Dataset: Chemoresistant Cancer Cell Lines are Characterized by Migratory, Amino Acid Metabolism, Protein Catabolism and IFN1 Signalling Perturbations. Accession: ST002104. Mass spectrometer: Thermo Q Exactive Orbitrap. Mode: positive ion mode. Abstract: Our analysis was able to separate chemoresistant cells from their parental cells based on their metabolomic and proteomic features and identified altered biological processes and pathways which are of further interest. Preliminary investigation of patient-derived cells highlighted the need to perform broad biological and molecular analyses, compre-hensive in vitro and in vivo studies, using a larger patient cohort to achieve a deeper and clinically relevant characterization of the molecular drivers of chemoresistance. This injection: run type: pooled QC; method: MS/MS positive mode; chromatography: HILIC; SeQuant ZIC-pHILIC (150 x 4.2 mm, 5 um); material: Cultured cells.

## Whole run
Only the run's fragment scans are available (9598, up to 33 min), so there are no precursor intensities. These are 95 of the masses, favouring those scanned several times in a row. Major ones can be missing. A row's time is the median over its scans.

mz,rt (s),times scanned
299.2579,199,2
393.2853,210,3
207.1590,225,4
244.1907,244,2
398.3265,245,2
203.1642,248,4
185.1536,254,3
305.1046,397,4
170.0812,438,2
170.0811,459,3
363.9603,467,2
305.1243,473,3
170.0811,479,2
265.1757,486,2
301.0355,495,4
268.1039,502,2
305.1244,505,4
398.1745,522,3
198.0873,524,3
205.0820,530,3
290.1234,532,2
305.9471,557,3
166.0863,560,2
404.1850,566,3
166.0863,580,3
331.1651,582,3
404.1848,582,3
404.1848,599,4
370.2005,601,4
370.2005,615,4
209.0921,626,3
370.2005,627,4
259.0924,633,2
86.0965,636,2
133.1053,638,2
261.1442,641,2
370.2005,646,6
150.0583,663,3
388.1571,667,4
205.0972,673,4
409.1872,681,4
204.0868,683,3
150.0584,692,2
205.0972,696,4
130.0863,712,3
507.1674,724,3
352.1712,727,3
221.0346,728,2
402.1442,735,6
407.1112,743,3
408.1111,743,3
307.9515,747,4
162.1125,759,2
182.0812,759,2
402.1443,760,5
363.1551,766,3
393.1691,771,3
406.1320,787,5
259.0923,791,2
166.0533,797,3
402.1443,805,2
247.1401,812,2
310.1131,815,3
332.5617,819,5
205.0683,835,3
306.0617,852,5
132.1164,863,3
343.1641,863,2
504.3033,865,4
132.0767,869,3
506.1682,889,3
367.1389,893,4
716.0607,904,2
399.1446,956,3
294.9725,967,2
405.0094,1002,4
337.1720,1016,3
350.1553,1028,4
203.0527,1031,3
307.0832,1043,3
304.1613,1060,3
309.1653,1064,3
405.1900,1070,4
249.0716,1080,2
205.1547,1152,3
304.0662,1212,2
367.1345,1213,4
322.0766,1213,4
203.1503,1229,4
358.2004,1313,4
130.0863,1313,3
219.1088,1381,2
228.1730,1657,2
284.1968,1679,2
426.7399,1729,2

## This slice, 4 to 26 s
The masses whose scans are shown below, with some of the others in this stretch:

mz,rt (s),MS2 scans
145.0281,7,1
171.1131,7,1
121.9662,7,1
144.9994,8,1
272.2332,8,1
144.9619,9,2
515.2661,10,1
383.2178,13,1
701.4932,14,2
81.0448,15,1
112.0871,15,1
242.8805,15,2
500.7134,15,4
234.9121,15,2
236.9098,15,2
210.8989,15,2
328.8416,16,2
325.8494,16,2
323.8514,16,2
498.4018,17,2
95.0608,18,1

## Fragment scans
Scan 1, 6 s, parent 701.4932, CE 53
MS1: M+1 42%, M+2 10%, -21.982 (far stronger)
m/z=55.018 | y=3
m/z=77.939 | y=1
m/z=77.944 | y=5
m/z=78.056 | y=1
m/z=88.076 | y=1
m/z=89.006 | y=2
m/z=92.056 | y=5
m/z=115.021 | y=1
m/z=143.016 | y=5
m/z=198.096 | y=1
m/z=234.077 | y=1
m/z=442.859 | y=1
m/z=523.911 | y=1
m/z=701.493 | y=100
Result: Tentative composition C36H66N6NaO6+. Another ion of the same compound would help confirm this.

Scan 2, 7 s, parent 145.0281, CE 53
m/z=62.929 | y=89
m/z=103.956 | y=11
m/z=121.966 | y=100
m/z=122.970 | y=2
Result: Likely inorganic or metal-containing ion. The spectrum may be mixed.

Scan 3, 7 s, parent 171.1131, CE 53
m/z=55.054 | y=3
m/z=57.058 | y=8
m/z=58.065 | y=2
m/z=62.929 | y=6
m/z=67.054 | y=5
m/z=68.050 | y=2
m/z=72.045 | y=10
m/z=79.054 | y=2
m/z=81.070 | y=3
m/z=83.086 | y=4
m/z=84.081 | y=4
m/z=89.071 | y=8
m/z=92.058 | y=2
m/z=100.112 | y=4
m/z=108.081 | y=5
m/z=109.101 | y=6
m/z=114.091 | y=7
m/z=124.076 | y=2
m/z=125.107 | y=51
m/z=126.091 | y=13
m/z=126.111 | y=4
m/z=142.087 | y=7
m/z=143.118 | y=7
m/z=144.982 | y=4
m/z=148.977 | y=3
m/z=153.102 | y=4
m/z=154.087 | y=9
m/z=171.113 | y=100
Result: Ion formula C8H15N2O2+; adduct and structure open. Likely class: Carboxylic acids and derivatives.
Fragment ions:
55.054: C4H7+ loss of C4H8N2O2
58.065: C3H8N+ loss of C5H7NO2
67.054: C5H7+ loss of C3H8N2O2
72.045: C3H6NO+ loss of C5H9NO
81.070: C6H9+ loss of C2H6N2O2
83.086: C6H11+ loss of C2H4N2O2
84.081: C5H10N+ loss of C3H5NO2
89.071: C3H9N2O+ loss of C5H6O
100.112: C6H14N+ loss of C2HNO2
108.081: C7H10N+ loss of CH5NO2
114.091: C6H12NO+ loss of C2H3NO
125.107: C7H13N2+ loss of CH2O2
126.091: C7H12NO+ loss of CH3NO
142.087: C7H12NO2+ loss of CH3N
143.118: C7H15N2O+ loss of CO
153.102: C8H13N2O+ loss of H2O
154.087: C8H12NO2+ loss of NH3
171.113: precursor

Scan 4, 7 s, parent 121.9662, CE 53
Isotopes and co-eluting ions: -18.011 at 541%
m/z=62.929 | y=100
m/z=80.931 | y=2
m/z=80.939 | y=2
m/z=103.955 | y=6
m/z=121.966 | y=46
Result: Likely inorganic or metal-containing ion.

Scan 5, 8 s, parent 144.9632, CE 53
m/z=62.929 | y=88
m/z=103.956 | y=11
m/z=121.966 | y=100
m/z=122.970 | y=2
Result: Likely inorganic or metal-containing ion. The spectrum may be mixed.

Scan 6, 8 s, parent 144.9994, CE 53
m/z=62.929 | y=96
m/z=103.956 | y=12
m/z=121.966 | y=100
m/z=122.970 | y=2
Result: Likely inorganic or metal-containing ion. The spectrum may be mixed.

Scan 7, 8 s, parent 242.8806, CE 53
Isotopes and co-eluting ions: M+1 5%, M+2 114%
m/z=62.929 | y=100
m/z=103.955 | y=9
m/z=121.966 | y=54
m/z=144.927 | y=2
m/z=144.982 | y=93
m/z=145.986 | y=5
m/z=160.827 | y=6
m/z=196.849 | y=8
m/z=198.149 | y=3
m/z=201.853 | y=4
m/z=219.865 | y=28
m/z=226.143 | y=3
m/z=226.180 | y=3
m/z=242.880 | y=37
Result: Likely inorganic or metal-containing ion.

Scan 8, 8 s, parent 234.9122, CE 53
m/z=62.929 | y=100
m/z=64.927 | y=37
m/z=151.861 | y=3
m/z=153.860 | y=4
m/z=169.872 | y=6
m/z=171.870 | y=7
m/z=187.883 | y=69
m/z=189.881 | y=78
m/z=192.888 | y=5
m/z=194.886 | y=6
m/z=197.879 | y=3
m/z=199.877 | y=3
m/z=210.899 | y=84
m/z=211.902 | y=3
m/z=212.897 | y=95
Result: Likely inorganic or metal-containing ion. The spectrum may be mixed.

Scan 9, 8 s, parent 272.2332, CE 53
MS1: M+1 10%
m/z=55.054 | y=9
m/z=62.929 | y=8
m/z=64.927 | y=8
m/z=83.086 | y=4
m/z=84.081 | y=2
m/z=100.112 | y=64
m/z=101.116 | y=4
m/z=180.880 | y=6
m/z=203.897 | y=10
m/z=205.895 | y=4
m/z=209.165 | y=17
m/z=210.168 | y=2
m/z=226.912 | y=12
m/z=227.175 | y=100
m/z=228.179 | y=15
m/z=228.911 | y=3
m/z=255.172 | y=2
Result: Mass differences fit C2H7N to 227.175. By mass alone: 100.112 C6H14N+, 55.054 C4H7+. Formula candidates: C14H30N3O2+ 0.47.

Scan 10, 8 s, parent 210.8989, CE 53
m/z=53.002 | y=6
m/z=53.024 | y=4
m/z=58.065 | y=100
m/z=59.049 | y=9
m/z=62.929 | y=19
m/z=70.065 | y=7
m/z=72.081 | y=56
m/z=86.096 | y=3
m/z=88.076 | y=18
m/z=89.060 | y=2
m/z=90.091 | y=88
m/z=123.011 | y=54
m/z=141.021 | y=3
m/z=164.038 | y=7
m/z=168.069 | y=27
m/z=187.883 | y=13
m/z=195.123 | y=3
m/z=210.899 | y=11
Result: No annotation.

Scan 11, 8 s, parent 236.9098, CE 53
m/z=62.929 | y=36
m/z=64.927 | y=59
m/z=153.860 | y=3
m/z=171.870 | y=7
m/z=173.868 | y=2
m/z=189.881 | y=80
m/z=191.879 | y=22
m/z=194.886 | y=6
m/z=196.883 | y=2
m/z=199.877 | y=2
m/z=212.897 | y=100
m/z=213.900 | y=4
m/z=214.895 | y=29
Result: Likely inorganic or metal-containing ion. The spectrum may be mixed.

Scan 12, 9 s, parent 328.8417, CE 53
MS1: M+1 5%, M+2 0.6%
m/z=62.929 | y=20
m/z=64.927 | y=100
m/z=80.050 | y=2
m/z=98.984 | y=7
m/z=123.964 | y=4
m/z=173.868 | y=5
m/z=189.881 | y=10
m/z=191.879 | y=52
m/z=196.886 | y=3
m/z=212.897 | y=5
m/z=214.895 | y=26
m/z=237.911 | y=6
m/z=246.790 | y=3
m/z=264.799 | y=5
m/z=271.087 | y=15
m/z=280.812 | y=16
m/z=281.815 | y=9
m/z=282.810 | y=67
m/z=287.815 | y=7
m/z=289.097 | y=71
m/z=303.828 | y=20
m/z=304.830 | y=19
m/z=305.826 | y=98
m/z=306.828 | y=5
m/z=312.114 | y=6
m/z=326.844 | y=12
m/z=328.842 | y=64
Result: Likely inorganic or metal-containing ion.

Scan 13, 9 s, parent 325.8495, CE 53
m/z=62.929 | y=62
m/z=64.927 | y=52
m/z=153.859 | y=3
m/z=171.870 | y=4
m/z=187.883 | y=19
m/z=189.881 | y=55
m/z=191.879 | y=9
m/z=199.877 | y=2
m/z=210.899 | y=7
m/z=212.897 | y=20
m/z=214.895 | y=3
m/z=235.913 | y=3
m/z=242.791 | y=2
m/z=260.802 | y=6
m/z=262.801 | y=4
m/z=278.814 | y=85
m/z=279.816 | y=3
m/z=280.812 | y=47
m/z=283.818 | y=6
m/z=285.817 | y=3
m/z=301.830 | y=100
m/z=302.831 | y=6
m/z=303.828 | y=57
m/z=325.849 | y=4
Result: Likely inorganic or metal-containing ion.

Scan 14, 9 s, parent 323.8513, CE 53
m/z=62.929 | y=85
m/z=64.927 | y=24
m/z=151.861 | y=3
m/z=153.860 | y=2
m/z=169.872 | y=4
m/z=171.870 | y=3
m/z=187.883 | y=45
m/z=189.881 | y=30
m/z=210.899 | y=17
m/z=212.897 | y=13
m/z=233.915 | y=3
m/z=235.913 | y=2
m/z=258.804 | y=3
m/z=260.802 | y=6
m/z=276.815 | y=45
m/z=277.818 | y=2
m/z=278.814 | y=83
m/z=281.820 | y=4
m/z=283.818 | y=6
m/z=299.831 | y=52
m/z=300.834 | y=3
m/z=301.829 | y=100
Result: Likely inorganic or metal-containing ion.

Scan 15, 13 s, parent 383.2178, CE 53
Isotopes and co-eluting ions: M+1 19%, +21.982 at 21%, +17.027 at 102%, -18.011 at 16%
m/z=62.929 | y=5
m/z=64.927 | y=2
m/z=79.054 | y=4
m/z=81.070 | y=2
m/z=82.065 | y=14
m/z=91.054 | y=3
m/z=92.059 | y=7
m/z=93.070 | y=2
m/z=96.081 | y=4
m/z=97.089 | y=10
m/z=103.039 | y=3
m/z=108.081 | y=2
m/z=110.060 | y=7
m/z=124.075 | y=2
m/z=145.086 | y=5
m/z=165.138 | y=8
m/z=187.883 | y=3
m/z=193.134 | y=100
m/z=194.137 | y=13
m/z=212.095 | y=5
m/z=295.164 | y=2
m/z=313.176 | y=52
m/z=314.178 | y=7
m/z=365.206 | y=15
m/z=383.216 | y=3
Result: Ion formula C19H31N2O6+; adduct and structure open. Another ion of the same compound would help confirm this.
Fragment ions:
79.054: C6H7+
82.065: C5H8N+
96.081: C6H10N+
110.060: C6H8NO+
145.086: C7H13O3+
165.138: C10H17N2+
193.134: C11H17N2O+ loss of C8H14O5
313.176: C15H25N2O5+ loss of C4H6O
383.216: precursor

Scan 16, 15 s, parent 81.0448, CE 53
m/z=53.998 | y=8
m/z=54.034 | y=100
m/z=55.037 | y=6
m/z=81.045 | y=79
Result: Ion C4H5N2+, likely [M+H]+ of C4H4N2; structure open.
Fragment ions:
54.034: C3H4N+ loss of HCN
81.045: precursor
Ranked candidates:
Pyrimidine, c1cncnc1 as [M+H]+: 0.18
1H-imidazol-5-ylmethanol, OCc1cnc[nH]1 as [M+H-H2O]+: 0.07
Pyrazine, c1cnccn1 as [M+H]+: 0.03
something else: 0.72

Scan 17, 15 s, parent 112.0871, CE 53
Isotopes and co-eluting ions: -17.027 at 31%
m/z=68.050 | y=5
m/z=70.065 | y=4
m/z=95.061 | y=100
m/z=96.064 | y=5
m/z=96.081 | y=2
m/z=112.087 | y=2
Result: Ion formula C5H10N3+; adduct and structure open.
Fragment ions:
68.050: C4H6N+ loss of CH4N2
95.061: C5H7N2+ loss of NH3
112.087: precursor

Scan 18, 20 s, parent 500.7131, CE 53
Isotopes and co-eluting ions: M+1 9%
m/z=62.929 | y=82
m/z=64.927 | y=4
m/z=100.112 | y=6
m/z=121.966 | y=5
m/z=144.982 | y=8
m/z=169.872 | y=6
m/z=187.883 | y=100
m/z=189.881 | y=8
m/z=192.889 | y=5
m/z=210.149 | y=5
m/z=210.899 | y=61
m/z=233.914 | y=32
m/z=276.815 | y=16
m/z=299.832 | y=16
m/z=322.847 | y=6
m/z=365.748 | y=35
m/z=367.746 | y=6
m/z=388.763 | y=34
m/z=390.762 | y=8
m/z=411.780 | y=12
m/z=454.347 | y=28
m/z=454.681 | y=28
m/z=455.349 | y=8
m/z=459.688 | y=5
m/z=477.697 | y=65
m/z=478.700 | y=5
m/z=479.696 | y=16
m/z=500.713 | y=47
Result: Likely inorganic or metal-containing ion.

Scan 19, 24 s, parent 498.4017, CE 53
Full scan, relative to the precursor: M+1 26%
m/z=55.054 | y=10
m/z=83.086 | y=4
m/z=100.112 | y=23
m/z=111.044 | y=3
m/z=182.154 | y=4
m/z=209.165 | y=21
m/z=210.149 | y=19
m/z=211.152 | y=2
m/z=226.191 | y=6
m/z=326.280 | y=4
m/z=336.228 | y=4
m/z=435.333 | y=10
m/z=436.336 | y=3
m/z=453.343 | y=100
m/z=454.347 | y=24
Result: Mass differences fit C2H7N to 453.343. By mass alone: 100.112 C6H14N+, 55.054 C4H7+.

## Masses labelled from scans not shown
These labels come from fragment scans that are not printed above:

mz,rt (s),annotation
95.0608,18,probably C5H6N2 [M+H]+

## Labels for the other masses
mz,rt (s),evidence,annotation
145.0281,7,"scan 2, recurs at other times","probably an inorganic or metal-containing ion (perhaps background, or a peak's tail)"
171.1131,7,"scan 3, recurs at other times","C8H15N2O2+ (perhaps background, or a peak's tail)"
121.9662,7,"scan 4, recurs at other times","probably an inorganic or metal-containing ion (perhaps background, or a peak's tail)"
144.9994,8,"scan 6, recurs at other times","probably an inorganic or metal-containing ion (perhaps background, or a peak's tail)"
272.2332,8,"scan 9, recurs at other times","no label (perhaps background, or a peak's tail)"
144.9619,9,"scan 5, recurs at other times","probably an inorganic or metal-containing ion (perhaps background, or a peak's tail)"
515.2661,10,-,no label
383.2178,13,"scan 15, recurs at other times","probably C19H31N2O6+ (perhaps background, or a peak's tail)"
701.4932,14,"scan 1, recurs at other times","tentatively C36H66N6NaO6+ (perhaps background, or a peak's tail)"
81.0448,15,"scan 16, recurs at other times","probably C4H4N2 [M+H]+ (perhaps background, or a peak's tail)"
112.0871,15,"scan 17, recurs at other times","C5H10N3+ (perhaps background, or a peak's tail)"
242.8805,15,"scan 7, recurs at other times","probably an inorganic or metal-containing ion (perhaps background, or a peak's tail)"
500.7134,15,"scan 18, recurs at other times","probably an inorganic or metal-containing ion (perhaps background, or a peak's tail)"
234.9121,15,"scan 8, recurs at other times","probably an inorganic or metal-containing ion (perhaps background, or a peak's tail)"
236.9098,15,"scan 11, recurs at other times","probably an inorganic or metal-containing ion (perhaps background, or a peak's tail)"
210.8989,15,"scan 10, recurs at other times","no label (perhaps background, or a peak's tail)"
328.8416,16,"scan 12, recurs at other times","probably an inorganic or metal-containing ion (perhaps background, or a peak's tail)"
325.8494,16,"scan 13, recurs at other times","probably an inorganic or metal-containing ion (perhaps background, or a peak's tail)"
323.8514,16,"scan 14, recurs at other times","probably an inorganic or metal-containing ion (perhaps background, or a peak's tail)"
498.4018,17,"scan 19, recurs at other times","no label (perhaps background, or a peak's tail)"